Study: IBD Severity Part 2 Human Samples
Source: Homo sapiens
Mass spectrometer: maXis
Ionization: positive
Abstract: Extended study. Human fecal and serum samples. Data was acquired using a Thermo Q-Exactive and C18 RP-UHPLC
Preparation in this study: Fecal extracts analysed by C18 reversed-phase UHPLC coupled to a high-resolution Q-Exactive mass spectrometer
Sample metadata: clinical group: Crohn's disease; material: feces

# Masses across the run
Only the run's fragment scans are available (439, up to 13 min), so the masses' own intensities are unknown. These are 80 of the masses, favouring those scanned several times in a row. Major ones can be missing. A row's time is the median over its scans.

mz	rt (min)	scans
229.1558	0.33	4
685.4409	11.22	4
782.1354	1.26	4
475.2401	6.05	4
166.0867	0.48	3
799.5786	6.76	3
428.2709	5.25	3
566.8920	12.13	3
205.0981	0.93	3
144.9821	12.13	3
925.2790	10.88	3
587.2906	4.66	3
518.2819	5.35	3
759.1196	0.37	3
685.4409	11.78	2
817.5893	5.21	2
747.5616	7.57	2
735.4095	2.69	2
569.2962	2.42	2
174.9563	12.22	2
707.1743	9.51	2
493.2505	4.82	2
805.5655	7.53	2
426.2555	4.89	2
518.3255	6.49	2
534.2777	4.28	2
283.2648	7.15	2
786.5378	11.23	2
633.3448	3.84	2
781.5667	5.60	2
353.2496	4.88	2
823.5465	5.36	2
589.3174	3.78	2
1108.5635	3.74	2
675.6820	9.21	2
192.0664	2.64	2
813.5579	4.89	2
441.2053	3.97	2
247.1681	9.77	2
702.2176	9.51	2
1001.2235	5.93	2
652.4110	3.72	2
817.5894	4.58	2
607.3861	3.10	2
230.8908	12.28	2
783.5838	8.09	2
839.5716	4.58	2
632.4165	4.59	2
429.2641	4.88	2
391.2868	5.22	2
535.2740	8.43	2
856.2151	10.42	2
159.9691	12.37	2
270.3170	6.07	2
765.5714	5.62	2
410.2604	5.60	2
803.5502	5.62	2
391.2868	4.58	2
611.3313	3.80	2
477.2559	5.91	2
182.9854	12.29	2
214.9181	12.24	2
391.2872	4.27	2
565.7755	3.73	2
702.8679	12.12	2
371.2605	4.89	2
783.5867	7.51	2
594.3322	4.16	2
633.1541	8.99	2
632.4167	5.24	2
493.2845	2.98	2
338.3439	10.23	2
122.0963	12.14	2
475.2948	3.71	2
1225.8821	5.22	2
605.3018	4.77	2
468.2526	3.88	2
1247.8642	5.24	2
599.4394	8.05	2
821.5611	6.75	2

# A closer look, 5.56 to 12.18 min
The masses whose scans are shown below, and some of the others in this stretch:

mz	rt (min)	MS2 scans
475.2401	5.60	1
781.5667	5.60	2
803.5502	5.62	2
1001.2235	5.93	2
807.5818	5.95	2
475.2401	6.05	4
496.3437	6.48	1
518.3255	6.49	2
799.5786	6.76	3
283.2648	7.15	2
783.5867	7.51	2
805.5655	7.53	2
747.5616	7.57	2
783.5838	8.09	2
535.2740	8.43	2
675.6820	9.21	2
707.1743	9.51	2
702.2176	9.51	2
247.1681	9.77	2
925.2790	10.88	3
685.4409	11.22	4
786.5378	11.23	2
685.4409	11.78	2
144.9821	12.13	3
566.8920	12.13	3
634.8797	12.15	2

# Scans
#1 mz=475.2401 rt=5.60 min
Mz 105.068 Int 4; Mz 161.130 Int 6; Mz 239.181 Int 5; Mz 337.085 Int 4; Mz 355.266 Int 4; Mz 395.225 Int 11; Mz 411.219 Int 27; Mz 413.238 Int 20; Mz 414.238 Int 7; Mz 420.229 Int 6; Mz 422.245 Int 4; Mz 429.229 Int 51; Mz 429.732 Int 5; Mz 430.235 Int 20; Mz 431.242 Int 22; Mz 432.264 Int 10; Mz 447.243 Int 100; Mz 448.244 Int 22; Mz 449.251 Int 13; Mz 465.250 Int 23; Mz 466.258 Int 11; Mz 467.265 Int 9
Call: Neutral losses: CO2 to 431.242, CH2O2 to 429.229, CH2O2 + H2O to 411.219. Formula: undetermined. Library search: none.

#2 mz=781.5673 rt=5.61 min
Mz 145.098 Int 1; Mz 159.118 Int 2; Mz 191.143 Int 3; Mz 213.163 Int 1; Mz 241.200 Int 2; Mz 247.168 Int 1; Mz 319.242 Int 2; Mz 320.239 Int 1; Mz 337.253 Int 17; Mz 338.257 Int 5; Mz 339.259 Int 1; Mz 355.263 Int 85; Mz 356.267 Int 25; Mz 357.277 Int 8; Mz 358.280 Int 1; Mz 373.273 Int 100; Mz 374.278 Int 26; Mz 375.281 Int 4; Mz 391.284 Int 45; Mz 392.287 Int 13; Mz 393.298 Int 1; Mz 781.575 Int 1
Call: Ion formula C48H77O8+; adduct and structure open. Confidence 1.00. Class: Steroids and steroid derivatives.
Assigned peaks: 337.253 C24H33O+; 355.263 C24H35O2+; 357.277 C24H37O2+; 373.273 C24H37O3+; 391.284 C24H39O4+

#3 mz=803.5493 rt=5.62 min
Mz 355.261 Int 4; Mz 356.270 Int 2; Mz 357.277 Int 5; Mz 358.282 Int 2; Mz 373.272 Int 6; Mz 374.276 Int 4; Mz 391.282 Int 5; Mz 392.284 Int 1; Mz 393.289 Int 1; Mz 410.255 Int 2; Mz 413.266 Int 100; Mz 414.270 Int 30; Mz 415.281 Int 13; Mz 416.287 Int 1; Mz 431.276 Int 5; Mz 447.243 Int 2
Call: Ion formula C48H76NaO8+; adduct and structure open. Confidence 1.00.

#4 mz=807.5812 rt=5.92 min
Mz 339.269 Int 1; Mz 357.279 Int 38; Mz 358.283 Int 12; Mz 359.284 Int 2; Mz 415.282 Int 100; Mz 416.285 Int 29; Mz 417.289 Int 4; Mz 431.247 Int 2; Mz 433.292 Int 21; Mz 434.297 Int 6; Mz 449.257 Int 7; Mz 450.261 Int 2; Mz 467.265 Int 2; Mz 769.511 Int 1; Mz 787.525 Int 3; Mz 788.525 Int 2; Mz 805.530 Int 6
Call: Ion formula C48H80NaO8+; adduct and structure open. Confidence 1.00.
Assigned peaks: 357.279 C24H37O2+

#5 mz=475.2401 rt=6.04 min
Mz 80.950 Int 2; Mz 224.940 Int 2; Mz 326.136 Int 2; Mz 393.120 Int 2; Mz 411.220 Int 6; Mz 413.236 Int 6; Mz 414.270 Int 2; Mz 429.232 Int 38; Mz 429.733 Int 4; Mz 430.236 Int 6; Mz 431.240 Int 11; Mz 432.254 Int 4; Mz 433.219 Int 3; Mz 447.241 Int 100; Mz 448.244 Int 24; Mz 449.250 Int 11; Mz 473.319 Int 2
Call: Neutral losses: CO to 447.241. Formula candidates: C19H39O13+ 0.37. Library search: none.

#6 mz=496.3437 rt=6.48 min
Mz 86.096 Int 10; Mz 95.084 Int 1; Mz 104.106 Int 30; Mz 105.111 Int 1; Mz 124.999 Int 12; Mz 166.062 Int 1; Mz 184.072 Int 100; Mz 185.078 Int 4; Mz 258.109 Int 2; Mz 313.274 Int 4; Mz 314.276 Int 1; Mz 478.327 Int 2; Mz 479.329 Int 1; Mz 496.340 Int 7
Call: Lipid: LPC 16:0 (C24H50NO7P, [M+H]+).
Assigned peaks: 86.096 C5H12N+; 104.106 C5H14NO+; 124.999 C2H6O4P+; 184.072 C5H15NO4P+; 496.340 precursor

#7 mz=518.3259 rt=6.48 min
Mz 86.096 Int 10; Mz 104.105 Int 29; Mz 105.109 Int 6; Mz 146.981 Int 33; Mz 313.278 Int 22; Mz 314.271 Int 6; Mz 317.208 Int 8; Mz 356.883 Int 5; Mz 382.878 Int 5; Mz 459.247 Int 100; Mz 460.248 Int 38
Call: Comes out with scan 6, and the two masses fit one molecule, C24H50NO7P, as [M+H]+ there and [M+Na]+ here. A weak lead: LPC 16:0, C24H50NO7P, [M+Na]+. Confidence 0.59.
Assigned peaks: 86.096 C5H12N+; 104.105 C5H14NO+; 146.981 C2H5NaO4P+; 459.247 C21H41NaO7P+ (loss of C3H9N)

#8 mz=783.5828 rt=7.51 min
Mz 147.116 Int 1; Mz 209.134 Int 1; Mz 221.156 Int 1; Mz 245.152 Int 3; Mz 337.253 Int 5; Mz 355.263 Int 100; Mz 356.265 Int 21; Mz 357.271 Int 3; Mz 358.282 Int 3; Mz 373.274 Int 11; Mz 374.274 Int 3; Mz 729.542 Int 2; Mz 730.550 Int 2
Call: [M+H]+ of C48H78O8; a weak lead is CC(CCC(=O)O)C1CCC2C3C(O)CC4CC(OC(=O)CCC(C)C5CCC6C7C(O)CC8CC(O)CCC8(C)C7CC(O)C56C)CCC4(C)C3CCC12C or something close to it. Confidence 0.51.
Assigned peaks: 355.263 C24H35O2+
Candidates for C48H78O8 [M+H]+, with the chance of each: CC(CCC(=O)O)C1CCC2C3C(O)CC4CC(OC(=O)CCC(C)C5CCC6C7C(O)CC8CC(O)CCC8(C)C7CC(O)C56C)CCC4(C)C3CCC12C, p=0.25; CC(CCC(=O)OC1CCC2(C)C(C1)CC(O)C1C2CC(O)C2(C)C(C(C)CCC(=O)O)CCC12)C1CCC2C3CCC4CC(O)CCC4(C)C3CC(O)C12C, p=0.12; CC(CCC(=O)OC1CCC2(C)C(C1)CC(O)C1C2CC(O)C2(C)C(C(C)CCC(=O)O)CCC12)C1CCC2C3C(O)CC4CC(O)CCC4(C)C3CCC12C, p=0.07; other, p=0.56

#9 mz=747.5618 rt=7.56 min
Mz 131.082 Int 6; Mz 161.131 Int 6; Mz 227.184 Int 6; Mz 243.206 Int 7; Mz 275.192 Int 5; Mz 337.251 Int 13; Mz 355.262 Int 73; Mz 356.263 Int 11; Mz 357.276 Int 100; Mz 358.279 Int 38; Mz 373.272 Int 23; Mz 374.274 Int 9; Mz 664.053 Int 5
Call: [M+H-2H2O]+ of C48H78O8; a weak lead is CC(CCC(=O)O)C1CCC2C3C(O)CC4CC(OC(=O)CCC(C)C5CCC6C7C(O)CC8CC(O)CCC8(C)C7CC(O)C56C)CCC4(C)C3CCC12C or something close to it. Confidence 0.51.
Assigned peaks: 161.131 C12H17+; 337.251 C24H33O+; 355.262 C24H35O2+; 357.276 C24H37O2+; 373.272 C24H37O3+

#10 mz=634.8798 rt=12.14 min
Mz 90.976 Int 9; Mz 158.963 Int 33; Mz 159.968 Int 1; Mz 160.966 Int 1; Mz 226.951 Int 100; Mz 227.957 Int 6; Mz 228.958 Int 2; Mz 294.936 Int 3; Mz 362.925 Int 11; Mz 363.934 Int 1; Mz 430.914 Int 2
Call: Likely salt cluster ion. Confidence 0.80.

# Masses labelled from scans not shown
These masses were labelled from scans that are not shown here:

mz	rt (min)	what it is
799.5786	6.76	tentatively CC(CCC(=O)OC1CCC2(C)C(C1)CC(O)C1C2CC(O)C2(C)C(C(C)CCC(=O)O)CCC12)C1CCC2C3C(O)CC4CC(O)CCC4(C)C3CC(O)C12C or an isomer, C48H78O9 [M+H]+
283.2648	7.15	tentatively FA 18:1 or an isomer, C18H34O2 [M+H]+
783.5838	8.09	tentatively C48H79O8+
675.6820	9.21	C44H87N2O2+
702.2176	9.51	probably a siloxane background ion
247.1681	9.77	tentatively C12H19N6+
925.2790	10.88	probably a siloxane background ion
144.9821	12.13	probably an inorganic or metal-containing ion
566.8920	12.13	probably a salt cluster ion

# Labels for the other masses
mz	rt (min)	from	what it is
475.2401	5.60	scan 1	unknown
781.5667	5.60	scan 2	C48H77O8+
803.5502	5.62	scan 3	C48H76NaO8+
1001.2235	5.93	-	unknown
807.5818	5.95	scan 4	C48H80NaO8+
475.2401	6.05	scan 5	unknown
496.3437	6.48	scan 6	LPC 16:0, C24H50NO7P [M+H]+
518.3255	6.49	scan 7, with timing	probably [M+Na]+ of the molecule that gives 496.3437 (LPC 16:0)
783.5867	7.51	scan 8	tentatively CC(CCC(=O)O)C1CCC2C3C(O)CC4CC(OC(=O)CCC(C)C5CCC6C7C(O)CC8CC(O)CCC8(C)C7CC(O)C56C)CCC4(C)C3CCC12C or an isomer, C48H78O8 [M+H]+
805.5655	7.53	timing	probably [M+Na]+ of the molecule that gives 783.5867 (C48H78O8)
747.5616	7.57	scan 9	tentatively CC(CCC(=O)O)C1CCC2C3C(O)CC4CC(OC(=O)CCC(C)C5CCC6C7C(O)CC8CC(O)CCC8(C)C7CC(O)C56C)CCC4(C)C3CCC12C or an isomer, C48H78O8 [M+H-2H2O]+
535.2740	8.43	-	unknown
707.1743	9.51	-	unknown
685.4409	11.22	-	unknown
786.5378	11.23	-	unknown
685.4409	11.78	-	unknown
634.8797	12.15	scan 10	probably a salt cluster ion

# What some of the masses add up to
- At 6.48 min, 2 masses probably come from one molecule, LPC 16:0 (C24H50NO7P): 496.3437 [M+H]+ and 518.3255 [M+Na]+.
- At 7.51 min, 2 masses probably come from one molecule, tentatively CC(CCC(=O)O)C1CCC2C3C(O)CC4CC(OC(=O)CCC(C)C5CCC6C7C(O)CC8CC(O)CCC8(C)C7CC(O)C56C)CCC4(C)C3CCC12C or an isomer (C48H78O8): 783.5867 [M+H]+ and 805.5655 [M+Na]+.